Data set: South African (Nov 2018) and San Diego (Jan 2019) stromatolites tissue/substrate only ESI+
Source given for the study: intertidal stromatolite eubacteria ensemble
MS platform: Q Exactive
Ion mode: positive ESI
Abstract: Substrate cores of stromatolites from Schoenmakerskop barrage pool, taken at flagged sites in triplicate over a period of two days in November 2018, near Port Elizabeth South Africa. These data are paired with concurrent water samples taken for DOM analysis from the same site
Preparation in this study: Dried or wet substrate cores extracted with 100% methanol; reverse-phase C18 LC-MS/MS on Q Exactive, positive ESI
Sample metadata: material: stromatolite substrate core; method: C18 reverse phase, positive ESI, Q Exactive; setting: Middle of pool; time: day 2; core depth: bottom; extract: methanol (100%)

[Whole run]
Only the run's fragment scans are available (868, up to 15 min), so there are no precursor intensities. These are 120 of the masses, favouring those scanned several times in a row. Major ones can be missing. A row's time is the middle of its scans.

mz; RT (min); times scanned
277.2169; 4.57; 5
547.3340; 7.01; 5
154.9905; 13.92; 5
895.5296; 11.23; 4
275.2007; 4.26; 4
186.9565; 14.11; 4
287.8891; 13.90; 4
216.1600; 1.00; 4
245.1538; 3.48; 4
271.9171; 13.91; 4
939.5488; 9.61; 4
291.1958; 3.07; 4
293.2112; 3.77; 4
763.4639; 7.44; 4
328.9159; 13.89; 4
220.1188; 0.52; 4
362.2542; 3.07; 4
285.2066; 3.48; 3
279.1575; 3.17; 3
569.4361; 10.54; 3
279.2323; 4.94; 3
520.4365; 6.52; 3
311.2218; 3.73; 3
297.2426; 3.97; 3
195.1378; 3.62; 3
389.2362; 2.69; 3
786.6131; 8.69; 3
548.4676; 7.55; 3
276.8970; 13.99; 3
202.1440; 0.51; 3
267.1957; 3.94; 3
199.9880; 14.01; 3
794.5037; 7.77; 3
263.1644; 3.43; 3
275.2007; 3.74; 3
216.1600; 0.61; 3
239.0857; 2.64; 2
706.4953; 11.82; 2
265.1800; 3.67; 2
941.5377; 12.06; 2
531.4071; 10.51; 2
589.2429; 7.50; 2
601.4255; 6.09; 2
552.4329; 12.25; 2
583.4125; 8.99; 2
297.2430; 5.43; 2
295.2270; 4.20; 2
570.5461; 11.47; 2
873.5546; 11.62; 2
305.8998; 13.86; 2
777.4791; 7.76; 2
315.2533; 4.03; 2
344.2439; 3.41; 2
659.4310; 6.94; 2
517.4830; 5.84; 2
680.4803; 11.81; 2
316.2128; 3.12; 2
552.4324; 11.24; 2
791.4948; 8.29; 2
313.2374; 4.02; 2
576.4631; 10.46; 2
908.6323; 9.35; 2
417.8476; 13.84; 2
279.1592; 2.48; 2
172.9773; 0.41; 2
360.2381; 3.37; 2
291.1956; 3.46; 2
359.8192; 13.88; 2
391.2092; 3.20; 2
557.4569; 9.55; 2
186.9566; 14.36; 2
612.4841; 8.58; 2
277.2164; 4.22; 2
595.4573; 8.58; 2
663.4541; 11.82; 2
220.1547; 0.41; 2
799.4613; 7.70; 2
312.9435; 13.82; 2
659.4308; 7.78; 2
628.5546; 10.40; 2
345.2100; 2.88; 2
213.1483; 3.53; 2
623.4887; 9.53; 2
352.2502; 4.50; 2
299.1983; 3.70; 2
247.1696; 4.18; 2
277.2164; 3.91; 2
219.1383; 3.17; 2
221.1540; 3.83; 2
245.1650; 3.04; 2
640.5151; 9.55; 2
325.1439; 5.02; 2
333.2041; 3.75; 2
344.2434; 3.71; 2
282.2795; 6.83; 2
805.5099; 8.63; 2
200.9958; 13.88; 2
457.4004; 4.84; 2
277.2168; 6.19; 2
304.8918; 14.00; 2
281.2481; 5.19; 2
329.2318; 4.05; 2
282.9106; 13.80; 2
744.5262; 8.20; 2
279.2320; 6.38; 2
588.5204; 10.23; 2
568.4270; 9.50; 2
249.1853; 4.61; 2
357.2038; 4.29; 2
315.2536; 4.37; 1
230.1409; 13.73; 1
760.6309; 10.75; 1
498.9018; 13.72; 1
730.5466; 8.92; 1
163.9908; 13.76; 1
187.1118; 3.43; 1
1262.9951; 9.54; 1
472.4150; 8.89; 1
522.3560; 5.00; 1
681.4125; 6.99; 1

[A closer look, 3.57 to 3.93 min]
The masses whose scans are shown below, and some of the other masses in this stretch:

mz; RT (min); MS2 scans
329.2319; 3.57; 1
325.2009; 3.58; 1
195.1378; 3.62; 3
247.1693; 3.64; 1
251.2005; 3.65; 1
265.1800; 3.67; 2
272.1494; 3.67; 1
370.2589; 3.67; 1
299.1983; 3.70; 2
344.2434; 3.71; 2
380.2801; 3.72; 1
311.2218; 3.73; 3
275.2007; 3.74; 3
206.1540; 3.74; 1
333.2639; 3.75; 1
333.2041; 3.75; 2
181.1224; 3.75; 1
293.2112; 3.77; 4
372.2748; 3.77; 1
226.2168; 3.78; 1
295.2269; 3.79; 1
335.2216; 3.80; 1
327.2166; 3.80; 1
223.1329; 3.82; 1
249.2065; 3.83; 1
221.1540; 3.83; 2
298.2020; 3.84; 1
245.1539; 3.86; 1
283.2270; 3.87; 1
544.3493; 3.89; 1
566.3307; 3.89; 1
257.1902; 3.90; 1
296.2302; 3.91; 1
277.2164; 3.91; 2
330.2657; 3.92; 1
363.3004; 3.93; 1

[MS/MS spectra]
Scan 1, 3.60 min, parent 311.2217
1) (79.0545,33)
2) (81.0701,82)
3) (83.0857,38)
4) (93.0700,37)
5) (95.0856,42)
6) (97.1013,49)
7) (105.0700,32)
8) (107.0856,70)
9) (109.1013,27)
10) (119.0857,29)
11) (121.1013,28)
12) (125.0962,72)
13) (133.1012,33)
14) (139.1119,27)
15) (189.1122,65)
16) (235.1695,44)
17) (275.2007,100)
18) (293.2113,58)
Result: The ion is C18H31O4+. (p = 1.00).
Peak formulas, by exact mass:
79.0545 = C6H7+
81.0701 = C6H9+
83.0857 = C6H11+
93.0700 = C7H9+
95.0856 = C7H11+
97.1013 = C7H13+
105.0700 = C8H9+
107.0856 = C8H11+
109.1013 = C8H13+
119.0857 = C9H11+
121.1013 = C9H13+
125.0962 = C8H13O+
133.1012 = C10H13+
139.1119 = C9H15O+
189.1122 = C9H17O4+
235.1695 = C15H23O2+
275.2007 = C18H27O2+
293.2113 = C18H29O3+

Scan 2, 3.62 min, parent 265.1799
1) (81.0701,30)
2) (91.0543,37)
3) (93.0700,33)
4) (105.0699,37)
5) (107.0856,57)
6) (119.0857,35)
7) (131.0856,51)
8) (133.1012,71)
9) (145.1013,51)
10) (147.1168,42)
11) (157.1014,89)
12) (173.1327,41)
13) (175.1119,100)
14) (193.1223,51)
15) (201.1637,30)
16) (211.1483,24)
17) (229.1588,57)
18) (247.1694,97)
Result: The ion is C16H25O3+. (p = 1.00).
Peak formulas, by exact mass:
81.0701 = C6H9+
91.0543 = C7H7+
93.0700 = C7H9+
105.0699 = C8H9+
107.0856 = C8H11+
119.0857 = C9H11+
131.0856 = C10H11+
133.1012 = C10H13+
145.1013 = C11H13+
147.1168 = C11H15+
173.1327 = C13H17+
175.1119 = C12H15O+
193.1223 = C12H17O2+
201.1637 = C15H21+
211.1483 = C16H19+
229.1588 = C16H21O+
247.1694 = C16H23O2+

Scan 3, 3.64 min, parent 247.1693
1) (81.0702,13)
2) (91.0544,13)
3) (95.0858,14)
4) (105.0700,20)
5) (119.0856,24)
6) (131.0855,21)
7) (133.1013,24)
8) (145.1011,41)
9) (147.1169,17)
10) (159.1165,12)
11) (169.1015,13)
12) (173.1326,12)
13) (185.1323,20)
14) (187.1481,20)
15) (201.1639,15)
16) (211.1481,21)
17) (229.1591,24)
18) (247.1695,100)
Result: The ion is C16H23O2+. (p = 1.00).
Peak formulas, by exact mass:
81.0702 = C6H9+
91.0544 = C7H7+
95.0858 = C7H11+
105.0700 = C8H9+
119.0856 = C9H11+
131.0855 = C10H11+
133.1013 = C10H13+
145.1011 = C11H13+
147.1169 = C11H15+
159.1165 = C12H15+
169.1015 = C13H13+
173.1326 = C13H17+
185.1323 = C14H17+
187.1481 = C14H19+
201.1639 = C15H21+
211.1481 = C16H19+
229.1591 = C16H21O+
247.1695 = C16H23O2+ (precursor)

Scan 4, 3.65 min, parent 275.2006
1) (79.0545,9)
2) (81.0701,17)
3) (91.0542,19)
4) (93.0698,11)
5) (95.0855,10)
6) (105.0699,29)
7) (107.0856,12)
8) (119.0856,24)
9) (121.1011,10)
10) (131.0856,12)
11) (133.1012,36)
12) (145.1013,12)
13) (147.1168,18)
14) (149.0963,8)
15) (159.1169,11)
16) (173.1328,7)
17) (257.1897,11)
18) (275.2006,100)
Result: The ion is C18H27O2+. (p = 1.00). Class: Fatty Acyls. May be an in-source fragment.
Peak formulas, by exact mass:
79.0545 = C6H7+
81.0701 = C6H9+
91.0542 = C7H7+
93.0698 = C7H9+
95.0855 = C7H11+
105.0699 = C8H9+
107.0856 = C8H11+
119.0856 = C9H11+
121.1011 = C9H13+
131.0856 = C10H11+
133.1012 = C10H13+
145.1013 = C11H13+
147.1168 = C11H15+
149.0963 = C10H13O+
159.1169 = C12H15+
173.1328 = C13H17+
257.1897 = C18H25O+
275.2006 = C18H27O2+ (precursor)

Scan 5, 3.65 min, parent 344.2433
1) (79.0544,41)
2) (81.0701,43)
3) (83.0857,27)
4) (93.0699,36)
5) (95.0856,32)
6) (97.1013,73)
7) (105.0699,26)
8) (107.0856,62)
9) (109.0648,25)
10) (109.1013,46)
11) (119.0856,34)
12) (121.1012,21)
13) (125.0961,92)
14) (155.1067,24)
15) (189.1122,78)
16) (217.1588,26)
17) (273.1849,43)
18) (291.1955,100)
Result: C18H34NO5+; most likely C18H30O5 as [M+NH4]+. No structure assigned. (p = 0.99).
Peak formulas, by exact mass:
79.0544 = C6H7+
81.0701 = C6H9+
83.0857 = C6H11+
93.0699 = C7H9+
95.0856 = C7H11+
97.1013 = C7H13+
105.0699 = C8H9+
107.0856 = C8H11+
109.0648 = C7H9O+
109.1013 = C8H13+
119.0856 = C9H11+
121.1012 = C9H13+
125.0961 = C8H13O+
155.1067 = C9H15O2+
189.1122 = C9H17O4+
217.1588 = C15H21O+
273.1849 = C18H25O2+
291.1955 = C18H27O3+

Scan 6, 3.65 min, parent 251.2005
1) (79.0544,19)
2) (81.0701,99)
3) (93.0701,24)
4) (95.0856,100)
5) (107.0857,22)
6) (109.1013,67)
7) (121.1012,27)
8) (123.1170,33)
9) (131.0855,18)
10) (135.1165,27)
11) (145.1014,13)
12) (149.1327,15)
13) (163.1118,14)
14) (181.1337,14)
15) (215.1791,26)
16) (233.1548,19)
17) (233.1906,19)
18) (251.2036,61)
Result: Level 3: C16H26O2 | [M+H]+ | Sclareolide or isomer | CC12CCCC(C)(C)C1CCC1(C)OC(=O)CC12.
Peak formulas, by exact mass:
79.0544 = C6H7+
81.0701 = C6H9+
93.0701 = C7H9+
95.0856 = C7H11+
107.0857 = C8H11+
109.1013 = C8H13+
121.1012 = C9H13+
123.1170 = C9H15+
131.0855 = C10H11+
135.1165 = C10H15+
149.1327 = C11H17+
163.1118 = C11H15O+
215.1791 = C16H23+
233.1906 = C16H25O+
251.2036 = C16H27O2+ (precursor)

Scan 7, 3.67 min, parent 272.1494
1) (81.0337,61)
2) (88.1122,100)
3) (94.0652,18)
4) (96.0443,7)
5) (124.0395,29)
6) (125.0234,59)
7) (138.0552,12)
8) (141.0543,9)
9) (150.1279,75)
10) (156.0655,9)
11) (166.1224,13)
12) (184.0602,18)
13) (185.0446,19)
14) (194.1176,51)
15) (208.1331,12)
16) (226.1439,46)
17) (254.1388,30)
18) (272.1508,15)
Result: C13H22NO5+; most likely C13H21NO5 as [M+H]+. No structure assigned. (p = 0.92).
Peak formulas, by exact mass:
81.0337 = C5H5O+
88.1122 = C5H14N+
94.0652 = C6H8N+
96.0443 = C5H6NO+
124.0395 = C6H6NO2+
125.0234 = C6H5O3+
138.0552 = C7H8NO2+
141.0543 = C7H9O3+
150.1279 = C10H16N+
156.0655 = C7H10NO3+
166.1224 = C10H16NO+
184.0602 = C8H10NO4+
185.0446 = C8H9O5+
194.1176 = C11H16NO2+
208.1331 = C12H18NO2+
226.1439 = C12H20NO3+
254.1388 = C13H20NO4+
272.1508 = C13H22NO5+ (precursor)

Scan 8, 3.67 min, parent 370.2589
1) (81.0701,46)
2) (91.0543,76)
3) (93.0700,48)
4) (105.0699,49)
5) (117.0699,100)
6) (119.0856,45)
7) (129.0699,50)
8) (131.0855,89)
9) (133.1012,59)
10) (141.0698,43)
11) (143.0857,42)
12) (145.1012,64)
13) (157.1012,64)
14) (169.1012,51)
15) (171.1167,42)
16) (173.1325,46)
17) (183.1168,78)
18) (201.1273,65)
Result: The ion is C20H36NO5+. (p = 1.00).
Peak formulas, by exact mass:
81.0701 = C6H9+
91.0543 = C7H7+
93.0700 = C7H9+
105.0699 = C8H9+
117.0699 = C9H9+
119.0856 = C9H11+
129.0699 = C10H9+
131.0855 = C10H11+
133.1012 = C10H13+
141.0698 = C11H9+
143.0857 = C11H11+
145.1012 = C11H13+
157.1012 = C12H13+
169.1012 = C13H13+
171.1167 = C13H15+
173.1325 = C13H17+
183.1168 = C14H15+
201.1273 = C14H17O+

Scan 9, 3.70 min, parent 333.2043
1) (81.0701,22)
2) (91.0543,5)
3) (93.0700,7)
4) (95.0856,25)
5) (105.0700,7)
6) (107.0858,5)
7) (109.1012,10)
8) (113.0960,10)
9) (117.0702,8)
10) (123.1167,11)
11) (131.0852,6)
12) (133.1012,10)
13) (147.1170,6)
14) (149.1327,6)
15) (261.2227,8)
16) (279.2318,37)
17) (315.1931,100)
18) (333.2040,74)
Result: The ion is C18H30NaO4+. This ion alone may not settle the call. (p = 0.96).
Peak formulas, by exact mass:
81.0701 = C6H9+
91.0543 = C7H7+
93.0700 = C7H9+
95.0856 = C7H11+
105.0700 = C8H9+
107.0858 = C8H11+
109.1012 = C8H13+
113.0960 = C7H13O+
117.0702 = C9H9+
123.1167 = C9H15+
131.0852 = C10H11+
133.1012 = C10H13+
147.1170 = C11H15+
149.1327 = C11H17+
315.1931 = C18H28NaO3+
333.2040 = C18H30NaO4+ (precursor)

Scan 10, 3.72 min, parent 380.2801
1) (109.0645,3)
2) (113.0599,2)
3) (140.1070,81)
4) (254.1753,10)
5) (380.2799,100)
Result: Tentative composition C22H38NO4+. (p = 0.77).
Peak formulas, by exact mass:
140.1070 = C8H14NO+
254.1753 = C14H24NO3+
380.2799 = C22H38NO4+ (precursor)

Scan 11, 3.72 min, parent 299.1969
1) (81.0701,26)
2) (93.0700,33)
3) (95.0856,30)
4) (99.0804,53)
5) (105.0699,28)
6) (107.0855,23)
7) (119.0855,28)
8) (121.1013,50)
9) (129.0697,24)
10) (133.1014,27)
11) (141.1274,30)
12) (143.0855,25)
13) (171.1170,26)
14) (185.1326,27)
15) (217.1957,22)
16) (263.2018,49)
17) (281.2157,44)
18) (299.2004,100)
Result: Fragments with one fitting formula: 141.1274 C9H17O+, 133.1014 C10H13+, 121.1013 C9H13+, 119.0855 C9H11+, 107.0855 C8H11+, 105.0699 C8H9+, 99.0804 C6H11O+, 95.0856 C7H11+, 93.0700 C7H9+, 81.0701 C6H9+.

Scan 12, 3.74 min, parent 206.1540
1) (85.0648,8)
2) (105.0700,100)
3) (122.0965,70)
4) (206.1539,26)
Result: C13H20NO+; most likely C13H19NO as [M+H]+. No structure assigned. (p = 1.00). Class: Fatty Acyls.
Peak formulas, by exact mass:
85.0648 = C5H9O+
105.0700 = C8H9+
122.0965 = C8H12N+
206.1539 = C13H20NO+ (precursor)
Ranked candidates for C13H19NO [M+H]+:
N-(2-phenylethyl)pentanamide, CCCCC(=O)NCCc1ccccc1: 19%
3-methyl-n-(2-phenylethyl)butanamide, CC(C)CC(=O)NCCc1ccccc1: 19%
2-Methylbutyric acid 2-phenylethylamide, CCC(C)C(=O)NCCc1ccccc1: 3%
something else: 59%

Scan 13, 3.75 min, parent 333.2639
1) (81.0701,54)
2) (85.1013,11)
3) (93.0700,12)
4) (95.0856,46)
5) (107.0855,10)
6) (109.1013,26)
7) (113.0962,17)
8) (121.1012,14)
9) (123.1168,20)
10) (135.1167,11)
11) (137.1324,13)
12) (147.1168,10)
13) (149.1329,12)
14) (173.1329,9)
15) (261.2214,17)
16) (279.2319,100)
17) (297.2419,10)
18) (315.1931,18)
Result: C18H37O5+; most likely C18H36O5 as [M+H]+. No structure assigned. (p = 0.96).
Peak formulas, by exact mass:
81.0701 = C6H9+
85.1013 = C6H13+
93.0700 = C7H9+
95.0856 = C7H11+
107.0855 = C8H11+
109.1013 = C8H13+
113.0962 = C7H13O+
121.1012 = C9H13+
123.1168 = C9H15+
135.1167 = C10H15+
137.1324 = C10H17+
147.1168 = C11H15+
149.1329 = C11H17+
173.1329 = C13H17+
261.2214 = C18H29O+
279.2319 = C18H31O2+
297.2419 = C18H33O3+
Ranked candidates for C18H36O5 [M+H]+:
CCCCCC(O)C(O)CC(O)CCCCCCCCC(=O)O (in silico): 5%
9,10,13-trihydroxystearic acid, CCCCCC(O)CCC(O)C(O)CCCCCCCC(=O)O: 4%
9,12,13-trihydroxyoctadecanoic acid, CCCCCC(O)C(O)CCC(O)CCCCCCCC(=O)O (in silico): 3%
something else: 88%

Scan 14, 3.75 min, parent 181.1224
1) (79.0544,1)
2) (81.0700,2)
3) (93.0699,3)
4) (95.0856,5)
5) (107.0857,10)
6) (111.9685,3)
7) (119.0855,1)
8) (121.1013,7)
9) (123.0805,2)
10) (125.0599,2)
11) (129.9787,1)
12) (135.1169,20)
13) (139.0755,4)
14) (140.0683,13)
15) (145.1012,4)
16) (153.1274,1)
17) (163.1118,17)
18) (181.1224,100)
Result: Dihydroactinidiolide, C11H16O2, [M+H]+, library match (level 2). SMILES C1CC(C)(C)C2=CC(=O)OC2(C)C1.
Peak formulas, by exact mass:
79.0544 = C6H7+
81.0700 = C6H9+
93.0699 = C7H9+
95.0856 = C7H11+
107.0857 = C8H11+
119.0855 = C9H11+
121.1013 = C9H13+
123.0805 = C8H11O+
125.0599 = C7H9O2+
135.1169 = C10H15+
139.0755 = C8H11O2+
145.1012 = C11H13+
153.1274 = C10H17O+
163.1118 = C11H15O+
181.1224 = C11H17O2+ (precursor)

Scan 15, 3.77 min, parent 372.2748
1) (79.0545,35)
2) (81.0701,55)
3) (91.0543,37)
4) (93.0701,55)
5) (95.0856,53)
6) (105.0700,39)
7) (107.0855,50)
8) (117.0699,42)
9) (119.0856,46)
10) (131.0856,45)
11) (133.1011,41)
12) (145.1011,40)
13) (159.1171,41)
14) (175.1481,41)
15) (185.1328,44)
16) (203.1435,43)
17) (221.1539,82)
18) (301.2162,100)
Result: C20H38NO5+; most likely C20H34O5 as [M+NH4]+. No structure assigned. (p = 0.98).
Peak formulas, by exact mass:
79.0545 = C6H7+
81.0701 = C6H9+
91.0543 = C7H7+
93.0701 = C7H9+
95.0856 = C7H11+
105.0700 = C8H9+
107.0855 = C8H11+
117.0699 = C9H9+
119.0856 = C9H11+
131.0856 = C10H11+
133.1011 = C10H13+
145.1011 = C11H13+
159.1171 = C12H15+
175.1481 = C13H19+
185.1328 = C14H17+
203.1435 = C14H19O+
301.2162 = C20H29O2+
Ranked candidates for C20H34O5 [M+NH4]+:
alprostadil, CCCCCC(O)C=CC1C(O)CC(=O)C1CCCCCCC(=O)O: 8%
Prostaglandin H1, CCCCCC(O)C=CC1C2CC(OO2)C1CCCCCCC(=O)O: 7%
CCC(O)C=CC1C(O)CC(O)C1CC=CCCCCCCC(=O)O: 6%
something else: 79%

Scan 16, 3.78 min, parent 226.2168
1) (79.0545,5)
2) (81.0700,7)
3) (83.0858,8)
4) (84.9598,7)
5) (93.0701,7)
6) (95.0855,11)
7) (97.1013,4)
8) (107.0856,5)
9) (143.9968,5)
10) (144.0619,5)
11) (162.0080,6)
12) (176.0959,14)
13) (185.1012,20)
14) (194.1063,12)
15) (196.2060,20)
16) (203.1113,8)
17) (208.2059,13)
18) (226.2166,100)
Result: Tentative composition C14H28NO+. A better scan would help confirm this.

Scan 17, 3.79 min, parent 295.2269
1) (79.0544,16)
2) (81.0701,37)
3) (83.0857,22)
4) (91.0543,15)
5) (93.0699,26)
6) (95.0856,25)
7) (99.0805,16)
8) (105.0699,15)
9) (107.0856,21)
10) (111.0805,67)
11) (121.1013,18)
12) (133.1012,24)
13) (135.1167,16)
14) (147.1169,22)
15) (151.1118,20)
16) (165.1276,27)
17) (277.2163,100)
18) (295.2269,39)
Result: The ion is C18H31O3+. (p = 1.00).
Peak formulas, by exact mass:
79.0544 = C6H7+
81.0701 = C6H9+
83.0857 = C6H11+
91.0543 = C7H7+
93.0699 = C7H9+
95.0856 = C7H11+
99.0805 = C6H11O+
105.0699 = C8H9+
107.0856 = C8H11+
111.0805 = C7H11O+
121.1013 = C9H13+
133.1012 = C10H13+
135.1167 = C10H15+
147.1169 = C11H15+
151.1118 = C10H15O+
165.1276 = C11H17O+
277.2163 = C18H29O2+
295.2269 = C18H31O3+ (precursor)

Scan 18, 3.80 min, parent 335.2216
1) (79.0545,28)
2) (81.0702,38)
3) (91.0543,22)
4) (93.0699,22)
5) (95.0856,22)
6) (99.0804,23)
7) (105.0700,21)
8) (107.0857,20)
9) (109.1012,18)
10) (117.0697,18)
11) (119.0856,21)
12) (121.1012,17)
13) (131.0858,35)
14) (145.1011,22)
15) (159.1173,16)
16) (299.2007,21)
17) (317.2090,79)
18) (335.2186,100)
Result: Precursor loses 2 H2O to 299.2007. Fragments with one fitting formula: 159.1173 C12H15+, 145.1011 C11H13+, 131.0858 C10H11+, 121.1012 C9H13+, 119.0856 C9H11+, 117.0697 C9H9+, 109.1012 C8H13+, 107.0857 C8H11+, 105.0700 C8H9+, 99.0804 C6H11O+, 95.0856 C7H11+, 93.0699 C7H9+, 91.0543 C7H7+, 81.0702 C6H9+, 79.0545 C6H7+. Possible markers: 91.0543 (benzyl or tropylium).

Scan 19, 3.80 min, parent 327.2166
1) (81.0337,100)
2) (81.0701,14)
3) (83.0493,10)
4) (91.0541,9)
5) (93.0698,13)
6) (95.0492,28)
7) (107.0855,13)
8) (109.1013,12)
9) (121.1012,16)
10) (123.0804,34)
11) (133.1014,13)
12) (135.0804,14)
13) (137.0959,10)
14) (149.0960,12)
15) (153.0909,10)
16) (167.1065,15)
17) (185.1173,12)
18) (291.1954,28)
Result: Tentative composition C18H31O5+. (p = 0.87).
Peak formulas, by exact mass:
81.0337 = C5H5O+
81.0701 = C6H9+
83.0493 = C5H7O+
91.0541 = C7H7+
93.0698 = C7H9+
95.0492 = C6H7O+
107.0855 = C8H11+
109.1013 = C8H13+
121.1012 = C9H13+
123.0804 = C8H11O+
133.1014 = C10H13+
135.0804 = C9H11O+
137.0959 = C9H13O+
149.0960 = C10H13O+
153.0909 = C9H13O2+
167.1065 = C10H15O2+
185.1173 = C10H17O3+
291.1954 = C18H27O3+

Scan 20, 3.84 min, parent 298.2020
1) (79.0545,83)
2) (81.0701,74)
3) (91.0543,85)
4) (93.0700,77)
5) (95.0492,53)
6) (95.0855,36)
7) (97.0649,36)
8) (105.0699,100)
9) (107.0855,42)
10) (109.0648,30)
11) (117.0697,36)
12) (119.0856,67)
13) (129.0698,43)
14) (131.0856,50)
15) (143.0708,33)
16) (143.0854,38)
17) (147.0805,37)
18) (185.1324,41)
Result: The ion is C16H28NO4+. (p = 1.00).
Peak formulas, by exact mass:
79.0545 = C6H7+
81.0701 = C6H9+
91.0543 = C7H7+
93.0700 = C7H9+
95.0492 = C6H7O+
95.0855 = C7H11+
97.0649 = C6H9O+
105.0699 = C8H9+
107.0855 = C8H11+
109.0648 = C7H9O+
117.0697 = C9H9+
119.0856 = C9H11+
129.0698 = C10H9+
131.0856 = C10H11+
143.0708 = C7H11O3+
143.0854 = C11H11+
147.0805 = C10H11O+
185.1324 = C14H17+

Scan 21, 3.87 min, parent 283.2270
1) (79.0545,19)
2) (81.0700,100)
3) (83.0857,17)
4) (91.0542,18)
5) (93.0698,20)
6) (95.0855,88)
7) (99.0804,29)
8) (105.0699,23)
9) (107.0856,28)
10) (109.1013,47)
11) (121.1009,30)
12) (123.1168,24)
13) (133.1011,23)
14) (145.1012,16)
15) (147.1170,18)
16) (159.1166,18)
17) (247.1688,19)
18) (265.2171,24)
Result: The ion is C17H31O3+. (p = 0.99).
Peak formulas, by exact mass:
79.0545 = C6H7+
81.0700 = C6H9+
83.0857 = C6H11+
91.0542 = C7H7+
93.0698 = C7H9+
95.0855 = C7H11+
99.0804 = C6H11O+
105.0699 = C8H9+
107.0856 = C8H11+
109.1013 = C8H13+
121.1009 = C9H13+
123.1168 = C9H15+
133.1011 = C10H13+
145.1012 = C11H13+
147.1170 = C11H15+
265.2171 = C17H29O2+

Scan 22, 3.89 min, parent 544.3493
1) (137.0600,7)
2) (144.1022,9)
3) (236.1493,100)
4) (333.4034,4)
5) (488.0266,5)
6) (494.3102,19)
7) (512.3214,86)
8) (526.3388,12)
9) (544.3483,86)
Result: Formula C28H49NO9 ([M+H]+), rings plus double bonds: 5. No structure assigned.
Peak formulas, by exact mass:
137.0600 = C8H9O2+
144.1022 = C7H14NO2+
236.1493 = C10H22NO5+
494.3102 = C27H44NO7+
512.3214 = C27H46NO8+
526.3388 = C28H48NO8+
544.3483 = C28H50NO9+ (precursor)

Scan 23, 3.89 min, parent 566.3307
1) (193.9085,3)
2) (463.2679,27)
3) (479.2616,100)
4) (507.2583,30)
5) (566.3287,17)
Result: Comes out with scan 22, and together they fit one molecule, C28H49NO9, as [M+H]+ there and [M+Na]+ here. From this scan alone: Precursor loses C3H9N to 507.2583. Tentative formulas, best first: C34H48NO4S+ 0.30.

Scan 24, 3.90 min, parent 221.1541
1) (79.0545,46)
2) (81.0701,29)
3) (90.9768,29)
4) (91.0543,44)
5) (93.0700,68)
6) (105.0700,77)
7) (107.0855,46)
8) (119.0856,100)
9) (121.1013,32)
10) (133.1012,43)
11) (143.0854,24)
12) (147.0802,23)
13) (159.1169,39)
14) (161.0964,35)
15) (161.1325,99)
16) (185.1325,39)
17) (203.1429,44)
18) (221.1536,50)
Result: The ion is C14H21O2+. (p = 1.00).
Peak formulas, by exact mass:
79.0545 = C6H7+
81.0701 = C6H9+
91.0543 = C7H7+
93.0700 = C7H9+
105.0700 = C8H9+
107.0855 = C8H11+
119.0856 = C9H11+
121.1013 = C9H13+
133.1012 = C10H13+
143.0854 = C11H11+
147.0802 = C10H11O+
159.1169 = C12H15+
161.0964 = C11H13O+
161.1325 = C12H17+
185.1325 = C14H17+
203.1429 = C14H19O+
221.1536 = C14H21O2+ (precursor)

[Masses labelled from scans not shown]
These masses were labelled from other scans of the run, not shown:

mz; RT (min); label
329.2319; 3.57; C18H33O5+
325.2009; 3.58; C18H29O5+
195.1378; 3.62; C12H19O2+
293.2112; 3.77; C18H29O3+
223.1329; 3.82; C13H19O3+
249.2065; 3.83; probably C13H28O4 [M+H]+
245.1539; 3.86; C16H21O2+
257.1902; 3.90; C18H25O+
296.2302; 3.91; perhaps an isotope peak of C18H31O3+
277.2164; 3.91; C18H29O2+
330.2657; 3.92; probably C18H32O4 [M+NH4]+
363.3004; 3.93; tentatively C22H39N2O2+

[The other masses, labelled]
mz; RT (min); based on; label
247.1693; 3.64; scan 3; C16H23O2+
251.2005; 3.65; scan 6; tentatively Sclareolide or an isomer, C16H26O2 [M+H]+
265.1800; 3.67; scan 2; C16H25O3+
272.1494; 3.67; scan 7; probably C13H21NO5 [M+H]+
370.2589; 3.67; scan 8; C20H36NO5+
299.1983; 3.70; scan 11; unlabelled
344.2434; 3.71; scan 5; probably C18H30O5 [M+NH4]+
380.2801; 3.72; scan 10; tentatively C22H38NO4+
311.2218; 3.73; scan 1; C18H31O4+
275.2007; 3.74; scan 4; C18H27O2+
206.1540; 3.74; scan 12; probably C13H19NO [M+H]+
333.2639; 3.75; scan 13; probably C18H36O5 [M+H]+
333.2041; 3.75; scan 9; probably C18H30NaO4+
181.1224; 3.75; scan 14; putatively Dihydroactinidiolide, C11H16O2 [M+H]+
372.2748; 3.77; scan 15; probably C20H34O5 [M+NH4]+
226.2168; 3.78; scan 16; tentatively C14H28NO+
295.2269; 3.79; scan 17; C18H31O3+
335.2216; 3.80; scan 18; unlabelled
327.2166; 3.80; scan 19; tentatively C18H31O5+
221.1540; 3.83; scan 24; C14H21O2+
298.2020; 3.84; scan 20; C16H28NO4+
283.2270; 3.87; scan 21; C17H31O3+
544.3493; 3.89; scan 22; probably C28H49NO9 [M+H]+
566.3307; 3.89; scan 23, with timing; probably [M+Na]+ of the molecule that gives 544.3493 (C28H49NO9)

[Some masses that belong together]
- At 3.89 min, 2 masses probably come from one molecule, C28H49NO9: 544.3493 [M+H]+ and 566.3307 [M+Na]+.